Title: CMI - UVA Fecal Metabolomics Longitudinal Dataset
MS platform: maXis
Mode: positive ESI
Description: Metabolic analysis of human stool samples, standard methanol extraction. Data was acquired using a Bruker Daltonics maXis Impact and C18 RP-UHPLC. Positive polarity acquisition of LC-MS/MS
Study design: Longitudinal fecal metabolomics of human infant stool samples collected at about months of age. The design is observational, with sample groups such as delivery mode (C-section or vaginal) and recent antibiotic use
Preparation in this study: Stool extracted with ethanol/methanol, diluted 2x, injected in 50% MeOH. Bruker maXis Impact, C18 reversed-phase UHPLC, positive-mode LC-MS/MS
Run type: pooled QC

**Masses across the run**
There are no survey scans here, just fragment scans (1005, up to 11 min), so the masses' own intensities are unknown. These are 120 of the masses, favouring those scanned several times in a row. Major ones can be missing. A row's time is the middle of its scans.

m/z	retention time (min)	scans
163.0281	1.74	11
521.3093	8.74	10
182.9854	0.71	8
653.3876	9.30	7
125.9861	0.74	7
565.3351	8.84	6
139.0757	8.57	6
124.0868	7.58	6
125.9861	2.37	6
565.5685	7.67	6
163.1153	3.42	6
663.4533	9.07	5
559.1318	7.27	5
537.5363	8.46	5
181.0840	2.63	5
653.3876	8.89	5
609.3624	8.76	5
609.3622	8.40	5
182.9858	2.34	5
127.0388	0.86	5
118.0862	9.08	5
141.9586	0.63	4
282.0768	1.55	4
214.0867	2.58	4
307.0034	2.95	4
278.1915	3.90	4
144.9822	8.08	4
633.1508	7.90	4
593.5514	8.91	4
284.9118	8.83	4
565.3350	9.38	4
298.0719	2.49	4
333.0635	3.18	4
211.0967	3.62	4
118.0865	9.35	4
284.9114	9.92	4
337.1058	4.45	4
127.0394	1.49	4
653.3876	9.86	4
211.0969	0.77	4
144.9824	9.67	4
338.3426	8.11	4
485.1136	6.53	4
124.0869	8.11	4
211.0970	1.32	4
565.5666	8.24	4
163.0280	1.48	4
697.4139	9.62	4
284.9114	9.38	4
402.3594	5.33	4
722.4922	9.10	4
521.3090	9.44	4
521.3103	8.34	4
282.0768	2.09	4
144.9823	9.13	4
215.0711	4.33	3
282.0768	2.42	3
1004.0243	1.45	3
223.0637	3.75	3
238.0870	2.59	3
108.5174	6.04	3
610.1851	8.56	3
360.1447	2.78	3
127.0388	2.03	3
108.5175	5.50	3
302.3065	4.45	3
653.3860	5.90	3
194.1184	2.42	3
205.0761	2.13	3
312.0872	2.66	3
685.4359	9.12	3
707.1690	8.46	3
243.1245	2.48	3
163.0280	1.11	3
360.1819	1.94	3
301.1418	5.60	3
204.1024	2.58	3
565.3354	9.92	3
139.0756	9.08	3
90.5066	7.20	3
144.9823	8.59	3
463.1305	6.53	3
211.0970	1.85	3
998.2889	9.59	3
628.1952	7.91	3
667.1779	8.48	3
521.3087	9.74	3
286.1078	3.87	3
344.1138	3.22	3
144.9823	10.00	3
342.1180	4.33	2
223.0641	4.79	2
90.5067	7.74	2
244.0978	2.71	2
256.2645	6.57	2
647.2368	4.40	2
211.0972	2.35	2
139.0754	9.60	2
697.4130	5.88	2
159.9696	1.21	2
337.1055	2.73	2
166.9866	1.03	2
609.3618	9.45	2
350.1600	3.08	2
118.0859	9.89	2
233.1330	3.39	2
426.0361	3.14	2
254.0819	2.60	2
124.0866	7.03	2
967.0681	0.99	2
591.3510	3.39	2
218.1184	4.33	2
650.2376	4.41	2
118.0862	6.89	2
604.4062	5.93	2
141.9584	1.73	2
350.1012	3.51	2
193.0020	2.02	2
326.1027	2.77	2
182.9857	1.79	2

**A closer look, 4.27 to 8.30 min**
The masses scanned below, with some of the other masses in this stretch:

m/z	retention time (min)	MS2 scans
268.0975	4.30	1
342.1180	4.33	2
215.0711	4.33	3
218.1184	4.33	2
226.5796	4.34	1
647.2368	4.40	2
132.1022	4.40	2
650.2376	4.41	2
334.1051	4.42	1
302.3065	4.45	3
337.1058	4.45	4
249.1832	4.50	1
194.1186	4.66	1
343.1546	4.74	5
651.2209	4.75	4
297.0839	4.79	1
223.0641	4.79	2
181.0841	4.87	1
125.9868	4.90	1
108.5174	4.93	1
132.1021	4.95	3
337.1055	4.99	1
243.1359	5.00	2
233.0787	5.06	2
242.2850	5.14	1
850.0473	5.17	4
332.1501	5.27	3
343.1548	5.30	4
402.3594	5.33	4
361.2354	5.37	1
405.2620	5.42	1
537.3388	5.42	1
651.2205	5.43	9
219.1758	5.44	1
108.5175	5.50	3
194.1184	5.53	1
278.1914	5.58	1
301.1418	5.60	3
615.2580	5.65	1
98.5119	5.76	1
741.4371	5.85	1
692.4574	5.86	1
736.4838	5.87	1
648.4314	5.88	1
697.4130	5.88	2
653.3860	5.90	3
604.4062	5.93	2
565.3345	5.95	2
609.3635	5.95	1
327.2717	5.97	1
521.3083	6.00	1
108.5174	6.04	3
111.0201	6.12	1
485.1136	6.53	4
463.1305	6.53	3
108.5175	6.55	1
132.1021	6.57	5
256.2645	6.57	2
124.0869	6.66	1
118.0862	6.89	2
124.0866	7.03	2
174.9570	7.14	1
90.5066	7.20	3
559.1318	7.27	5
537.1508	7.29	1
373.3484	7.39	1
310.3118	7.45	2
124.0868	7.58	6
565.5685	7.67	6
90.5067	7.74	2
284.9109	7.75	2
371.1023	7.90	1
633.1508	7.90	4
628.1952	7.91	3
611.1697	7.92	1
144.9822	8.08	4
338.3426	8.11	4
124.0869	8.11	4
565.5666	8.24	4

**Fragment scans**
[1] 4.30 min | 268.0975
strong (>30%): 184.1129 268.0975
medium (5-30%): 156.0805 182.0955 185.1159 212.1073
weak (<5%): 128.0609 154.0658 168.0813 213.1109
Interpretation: Composition C16H14NO3+; not identified further. Class: Coumarins and derivatives.
Peaks: 268.0975 precursor; 212.1073 C14H14NO+ loss of C2O2; 184.1129 C13H14N+ loss of C3O3; 182.0955 C13H12N+ loss of C3H2O3; 168.0813 C12H10N+ loss of C4H4O3; 156.0805 C11H10N+ loss of C5H4O3; 154.0658 C11H8N+ loss of C5H6O3

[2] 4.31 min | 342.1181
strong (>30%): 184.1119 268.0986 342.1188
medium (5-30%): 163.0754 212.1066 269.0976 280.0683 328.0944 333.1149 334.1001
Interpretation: Tentative composition C15H20NO8+. The call may need more than this one scan. Some main peaks are unassigned, so the spectrum may be mixed.

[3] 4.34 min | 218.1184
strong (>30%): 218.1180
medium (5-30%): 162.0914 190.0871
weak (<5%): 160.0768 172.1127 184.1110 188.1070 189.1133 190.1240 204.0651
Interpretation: Likely formula C13H15NO2 ([M+H]+, ion C13H16NO2+).
Peaks: 218.1180 precursor; 190.0871 C11H12NO2+ loss of C2H4; 188.1070 C12H14NO+ loss of CH2O; 172.1127 C12H14N+ loss of CH2O2; 162.0914 C10H12NO+ loss of C3H4O
Structure candidates for C13H15NO2 [M+H]+, most likely first: O=Cc1cc2c3c(c1O)CCCN3CCC2 (0.49); O=CC1CCN2CCCc3c(O)ccc1c32 (0.05); O=CC1(O)CCN2CCCc3cccc1c32 (0.03); something else (0.43)

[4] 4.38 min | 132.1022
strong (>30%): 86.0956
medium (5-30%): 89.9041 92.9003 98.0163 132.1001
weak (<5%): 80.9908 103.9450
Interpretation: Likely formula C6H13NO2 ([M+H]+, ion C6H14NO2+). Class: Carboxylic acids and derivatives.
Peaks: 86.0956 C5H12N+ loss of CH2O2
Structure candidates for C6H13NO2 [M+H]+, most likely first: Leucine, CC(C)CC(N)C(=O)O (0.50); Isoleucine, CCC(C)C(N)C(=O)O (0.07); something else (0.43)

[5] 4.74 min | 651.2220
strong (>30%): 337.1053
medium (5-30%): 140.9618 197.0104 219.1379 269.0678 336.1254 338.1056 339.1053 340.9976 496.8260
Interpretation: Tentative composition C36H36NaO10+.
Peaks: 219.1379 C14H19O2+

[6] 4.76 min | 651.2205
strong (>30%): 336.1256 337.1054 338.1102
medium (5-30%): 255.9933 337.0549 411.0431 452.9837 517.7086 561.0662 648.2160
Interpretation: Tentative composition C36H36NaO10+.

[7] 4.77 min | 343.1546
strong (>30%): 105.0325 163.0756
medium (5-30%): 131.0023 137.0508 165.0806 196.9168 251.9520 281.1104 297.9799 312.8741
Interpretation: Likely Di(propylene glycol) dibenzoate, CC(COCC(C)OC(=O)c1ccccc1)OC(=O)c1ccccc1 or a close isomer (C20H22O5, [M+H]+). Some main peaks are unassigned, so the spectrum may be mixed.

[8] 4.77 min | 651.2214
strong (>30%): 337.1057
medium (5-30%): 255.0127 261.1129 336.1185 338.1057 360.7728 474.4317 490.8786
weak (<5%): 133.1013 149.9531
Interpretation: Tentative composition C36H36NaO10+.
Peaks: 261.1129 C15H17O4+; 133.1013 C10H13+

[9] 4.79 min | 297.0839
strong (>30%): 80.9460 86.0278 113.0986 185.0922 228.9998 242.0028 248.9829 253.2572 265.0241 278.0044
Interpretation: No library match. No formula scored well.

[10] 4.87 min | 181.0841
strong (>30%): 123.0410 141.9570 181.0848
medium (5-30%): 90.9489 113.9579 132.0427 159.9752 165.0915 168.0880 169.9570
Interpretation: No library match. No formula scored well.

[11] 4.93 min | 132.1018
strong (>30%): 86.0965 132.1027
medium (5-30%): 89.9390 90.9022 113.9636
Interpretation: Likely formula C6H13NO2 ([M+H]+, ion C6H14NO2+). Class: Carboxylic acids and derivatives.
Peaks: 132.1027 precursor; 86.0965 C5H12N+ loss of CH2O2
Structure candidates for C6H13NO2 [M+H]+, most likely first: Leucine, CC(C)CC(N)C(=O)O (0.48); Isoleucine, CCC(C)C(N)C(=O)O (0.06); something else (0.46)

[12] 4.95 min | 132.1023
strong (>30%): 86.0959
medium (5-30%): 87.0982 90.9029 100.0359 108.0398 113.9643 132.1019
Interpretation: [M+H]+ of C6H13NO2; a weak lead is Leucine, CC(C)CC(N)C(=O)O or something close to it. Class: Carboxylic acids and derivatives. This scan alone may not settle the call.
Peaks: 132.1019 precursor; 86.0959 C5H12N+ loss of CH2O2

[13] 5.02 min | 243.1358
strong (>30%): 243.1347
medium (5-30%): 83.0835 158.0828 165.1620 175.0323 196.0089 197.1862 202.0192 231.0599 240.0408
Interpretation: Tentative composition C14H20NaO2+. This ion alone may not settle the call.

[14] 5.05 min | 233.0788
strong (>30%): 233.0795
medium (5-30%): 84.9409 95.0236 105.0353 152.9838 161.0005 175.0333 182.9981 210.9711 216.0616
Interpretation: Tentative composition C11H14NaO4+. This scan alone may not settle the call.

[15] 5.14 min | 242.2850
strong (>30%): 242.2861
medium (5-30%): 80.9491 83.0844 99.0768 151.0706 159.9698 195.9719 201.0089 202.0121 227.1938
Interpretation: Tentative composition C16H36N+.

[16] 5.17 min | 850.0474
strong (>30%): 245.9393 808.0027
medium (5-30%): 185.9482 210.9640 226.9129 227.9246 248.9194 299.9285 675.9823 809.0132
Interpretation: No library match. No formula scored well. Neutral losses: C3H6 to 808.0027.

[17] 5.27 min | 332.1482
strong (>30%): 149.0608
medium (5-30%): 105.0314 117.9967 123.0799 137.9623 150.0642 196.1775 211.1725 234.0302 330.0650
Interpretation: Composition C18H22NO5+; not identified further. This scan alone may not settle the call.
Peaks: 149.0608 C9H9O2+ loss of C9H13NO3; 123.0799 C8H11O+

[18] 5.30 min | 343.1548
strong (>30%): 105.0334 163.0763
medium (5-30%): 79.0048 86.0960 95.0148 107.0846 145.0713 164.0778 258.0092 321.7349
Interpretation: Tentatively Di(propylene glycol) dibenzoate, CC(COCC(C)OC(=O)c1ccccc1)OC(=O)c1ccccc1 (C20H22O5, [M+H]+). Class: Benzene and substituted derivatives.
Peaks: 163.0763 C10H11O2+ loss of C10H12O3; 107.0846 C8H11+; 105.0334 C7H5O+
Structure candidates for C20H22O5 [M+H]+, most likely first: Di(propylene glycol) dibenzoate, CC(COCC(C)OC(=O)c1ccccc1)OC(=O)c1ccccc1 (0.54); 2-(2-benzoyloxypropoxy)propyl benzoate, CC(COC(=O)c1ccccc1)OCC(C)OC(=O)c1ccccc1 (0.10); 3-(3-benzoyloxypropoxy)propyl benzoate, O=C(OCCCOCCCOC(=O)c1ccccc1)c1ccccc1 (0.07); something else (0.29)

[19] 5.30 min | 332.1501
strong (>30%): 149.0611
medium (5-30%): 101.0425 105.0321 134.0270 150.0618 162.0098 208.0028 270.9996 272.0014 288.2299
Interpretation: Composition C18H22NO5+; not identified further. This scan alone may not settle the call.

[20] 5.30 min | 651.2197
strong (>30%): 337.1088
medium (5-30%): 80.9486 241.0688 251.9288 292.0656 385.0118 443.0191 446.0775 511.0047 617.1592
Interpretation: Tentatively Diethylene glycol dibenzoate, O=C(OCCOCCOC(=O)c1ccccc1)c1ccccc1 (C18H18O5, [2M+Na]+). This ion alone may not settle the call.
Peaks: 446.0775 C26H15NaO6+•; 241.0688 C9H14NaO6+

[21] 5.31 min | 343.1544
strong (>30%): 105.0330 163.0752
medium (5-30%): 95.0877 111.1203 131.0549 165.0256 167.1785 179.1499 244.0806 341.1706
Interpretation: Likely Di(propylene glycol) dibenzoate, CC(COCC(C)OC(=O)c1ccccc1)OC(=O)c1ccccc1 or a close isomer (C20H22O5, [M+H]+).

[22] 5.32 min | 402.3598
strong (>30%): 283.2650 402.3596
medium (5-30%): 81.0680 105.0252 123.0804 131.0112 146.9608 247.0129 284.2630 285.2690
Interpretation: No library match. Tentative formulas, best first: C23H48NO4+ 0.25.

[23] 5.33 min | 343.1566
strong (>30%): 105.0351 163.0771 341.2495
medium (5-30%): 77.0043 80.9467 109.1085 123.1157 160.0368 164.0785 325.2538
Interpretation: Tentative composition C20H23O5+. This scan alone may not settle the call. Some main peaks are unassigned, so the spectrum may be mixed.

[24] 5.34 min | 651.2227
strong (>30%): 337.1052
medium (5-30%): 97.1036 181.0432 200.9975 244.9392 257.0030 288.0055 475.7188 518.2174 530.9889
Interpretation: Tentative composition C36H36NaO10+. This ion alone may not settle the call.

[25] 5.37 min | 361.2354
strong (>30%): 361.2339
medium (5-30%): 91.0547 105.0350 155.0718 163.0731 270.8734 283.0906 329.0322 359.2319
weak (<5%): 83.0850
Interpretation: Tentative composition C20H34NaO4+.

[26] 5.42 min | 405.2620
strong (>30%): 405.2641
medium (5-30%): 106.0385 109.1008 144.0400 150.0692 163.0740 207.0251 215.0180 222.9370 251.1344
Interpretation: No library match. No formula scored well. By mass alone: 109.1008 C8H13+.

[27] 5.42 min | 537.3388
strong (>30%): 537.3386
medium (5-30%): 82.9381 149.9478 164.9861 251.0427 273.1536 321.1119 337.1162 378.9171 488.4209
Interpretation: Tentative composition C28H50NaO8+. This ion alone may not settle the call. Some main peaks are unassigned, so the spectrum may be mixed.

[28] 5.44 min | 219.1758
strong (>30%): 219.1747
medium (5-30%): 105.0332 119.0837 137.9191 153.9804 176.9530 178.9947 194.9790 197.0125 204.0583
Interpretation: Tentative composition C15H23O+. This scan alone may not settle the call.

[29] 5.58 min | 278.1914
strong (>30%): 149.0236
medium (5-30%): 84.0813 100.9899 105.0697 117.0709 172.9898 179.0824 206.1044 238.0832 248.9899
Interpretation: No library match. No formula scored well. By mass alone: 117.0709 C9H9+, 105.0697 C8H9+, 84.0813 C5H10N+.

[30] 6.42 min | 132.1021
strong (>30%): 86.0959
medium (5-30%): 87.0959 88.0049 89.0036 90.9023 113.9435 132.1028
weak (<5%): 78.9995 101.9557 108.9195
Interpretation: Likely formula C6H13NO2 ([M+H]+, ion C6H14NO2+). Class: Carboxylic acids and derivatives.
Peaks: 132.1028 precursor; 86.0959 C5H12N+ loss of CH2O2
Structure candidates for C6H13NO2 [M+H]+, most likely first: Leucine, CC(C)CC(N)C(=O)O (0.13); Isoleucine, CCC(C)C(N)C(=O)O (0.06); Norleucine, CCCCC(N)C(=O)O (0.04); something else (0.77)

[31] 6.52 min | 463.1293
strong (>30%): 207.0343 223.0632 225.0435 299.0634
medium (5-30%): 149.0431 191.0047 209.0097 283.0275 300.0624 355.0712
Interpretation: Likely siloxane background ion.

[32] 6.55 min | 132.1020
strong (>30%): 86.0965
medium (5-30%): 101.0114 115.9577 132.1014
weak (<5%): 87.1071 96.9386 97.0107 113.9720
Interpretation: Likely formula C6H13NO2 ([M+H]+, ion C6H14NO2+). Class: Carboxylic acids and derivatives.
Peaks: 132.1014 precursor; 86.0965 C5H12N+ loss of CH2O2
Structure candidates for C6H13NO2 [M+H]+, most likely first: Leucine, CC(C)CC(N)C(=O)O (0.45); something else (0.55)

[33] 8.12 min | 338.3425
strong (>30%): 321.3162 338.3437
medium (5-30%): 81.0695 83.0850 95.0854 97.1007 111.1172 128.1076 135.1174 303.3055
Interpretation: FA 22:1 amide, C22H43NO, [M+H]+ (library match). Belongs to fatty acid amide.
Peaks: 338.3437 precursor; 321.3162 C22H41O+ loss of NH3; 303.3055 C22H39+ loss of H2O + NH3; 135.1174 C10H15+; 128.1076 C7H14NO+; 111.1172 C8H15+; 97.1007 C7H13+; 95.0854 C7H11+; 83.0850 C6H11+; 81.0695 C6H9+

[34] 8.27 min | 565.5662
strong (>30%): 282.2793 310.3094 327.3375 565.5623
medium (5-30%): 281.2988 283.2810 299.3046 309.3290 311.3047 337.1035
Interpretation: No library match. Tentative formulas, best first: C36H73N2O2+ 0.42.

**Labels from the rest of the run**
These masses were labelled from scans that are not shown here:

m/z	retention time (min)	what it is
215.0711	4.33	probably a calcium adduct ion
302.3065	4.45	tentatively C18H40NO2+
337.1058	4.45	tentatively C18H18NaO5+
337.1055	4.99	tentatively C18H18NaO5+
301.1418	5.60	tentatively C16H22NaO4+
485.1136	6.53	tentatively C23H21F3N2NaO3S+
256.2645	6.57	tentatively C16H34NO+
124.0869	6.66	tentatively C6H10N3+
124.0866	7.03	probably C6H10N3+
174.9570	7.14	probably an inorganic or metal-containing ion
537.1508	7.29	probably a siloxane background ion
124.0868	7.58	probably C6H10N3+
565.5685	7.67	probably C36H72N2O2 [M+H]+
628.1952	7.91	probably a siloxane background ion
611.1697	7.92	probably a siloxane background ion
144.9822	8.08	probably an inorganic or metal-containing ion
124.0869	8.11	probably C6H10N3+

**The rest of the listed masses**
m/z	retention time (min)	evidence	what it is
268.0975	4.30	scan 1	C16H14NO3+
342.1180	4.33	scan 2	tentatively C15H20NO8+ (the spectrum may be mixed)
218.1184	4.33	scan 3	probably C13H15NO2 [M+H]+
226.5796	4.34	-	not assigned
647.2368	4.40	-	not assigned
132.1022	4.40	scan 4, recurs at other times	probably C6H13NO2 [M+H]+ (perhaps background, or a peak's tail)
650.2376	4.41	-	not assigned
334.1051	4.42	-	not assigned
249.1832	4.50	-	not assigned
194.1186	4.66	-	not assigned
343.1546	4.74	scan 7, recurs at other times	likely Di(propylene glycol) dibenzoate or an isomer, C20H22O5 [M+H]+ (the spectrum may be mixed), usually a lab contaminant (perhaps background, or a peak's tail)
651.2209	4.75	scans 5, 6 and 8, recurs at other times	tentatively C36H36NaO10+ (perhaps background, or a peak's tail)
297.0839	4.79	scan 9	not assigned
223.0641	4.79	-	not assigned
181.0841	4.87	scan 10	not assigned
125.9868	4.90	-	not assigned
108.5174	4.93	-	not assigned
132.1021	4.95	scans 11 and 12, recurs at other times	tentatively Leucine or an isomer, C6H13NO2 [M+H]+ (perhaps background, or a peak's tail)
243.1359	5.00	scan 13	tentatively C14H20NaO2+
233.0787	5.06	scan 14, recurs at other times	tentatively C11H14NaO4+ (perhaps background, or a peak's tail)
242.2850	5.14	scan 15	tentatively C16H36N+
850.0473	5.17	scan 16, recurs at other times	not assigned (perhaps background, or a peak's tail)
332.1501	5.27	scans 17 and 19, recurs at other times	probably C18H22NO5+ (perhaps background, or a peak's tail)
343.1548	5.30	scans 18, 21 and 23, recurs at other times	likely Di(propylene glycol) dibenzoate or an isomer, C20H22O5 [M+H]+, usually a lab contaminant (perhaps background, or a peak's tail)
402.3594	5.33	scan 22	not assigned
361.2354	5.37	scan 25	tentatively C20H34NaO4+
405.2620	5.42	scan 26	not assigned
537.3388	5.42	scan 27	tentatively C28H50NaO8+ (the spectrum may be mixed)
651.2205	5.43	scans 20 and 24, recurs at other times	tentatively Diethylene glycol dibenzoate, C18H18O5 [2M+Na]+, usually a lab contaminant (perhaps background, or a peak's tail)
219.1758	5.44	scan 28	tentatively C15H23O+
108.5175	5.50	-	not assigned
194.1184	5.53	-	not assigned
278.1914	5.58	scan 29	not assigned
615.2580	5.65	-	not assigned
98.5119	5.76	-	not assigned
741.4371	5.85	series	likely a PEG-type polymer or detergent, in a series 44.026 Da apart in neutral mass
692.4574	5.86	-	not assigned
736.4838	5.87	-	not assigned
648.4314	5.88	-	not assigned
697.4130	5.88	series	likely a PEG-type polymer or detergent, in a series 44.026 Da apart in neutral mass
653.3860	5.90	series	likely a PEG-type polymer or detergent, in a series 44.026 Da apart in neutral mass
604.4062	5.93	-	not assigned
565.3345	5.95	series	likely a PEG-type polymer or detergent, in a series 44.026 Da apart in neutral mass
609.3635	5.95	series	likely a PEG-type polymer or detergent, in a series 44.026 Da apart in neutral mass
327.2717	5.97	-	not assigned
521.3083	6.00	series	likely a PEG-type polymer or detergent, in a series 44.026 Da apart in neutral mass
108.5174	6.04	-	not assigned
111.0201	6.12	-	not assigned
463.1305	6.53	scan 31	probably a siloxane background ion
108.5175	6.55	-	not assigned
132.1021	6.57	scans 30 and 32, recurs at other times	probably C6H13NO2 [M+H]+ (perhaps background, or a peak's tail)
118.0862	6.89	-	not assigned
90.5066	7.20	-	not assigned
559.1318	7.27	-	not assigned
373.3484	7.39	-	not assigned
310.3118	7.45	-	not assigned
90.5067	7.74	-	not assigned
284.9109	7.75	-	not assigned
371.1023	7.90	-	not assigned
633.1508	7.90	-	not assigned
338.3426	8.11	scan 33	putatively FA 22:1 amide, C22H43NO [M+H]+, usually a lab contaminant
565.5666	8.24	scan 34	not assigned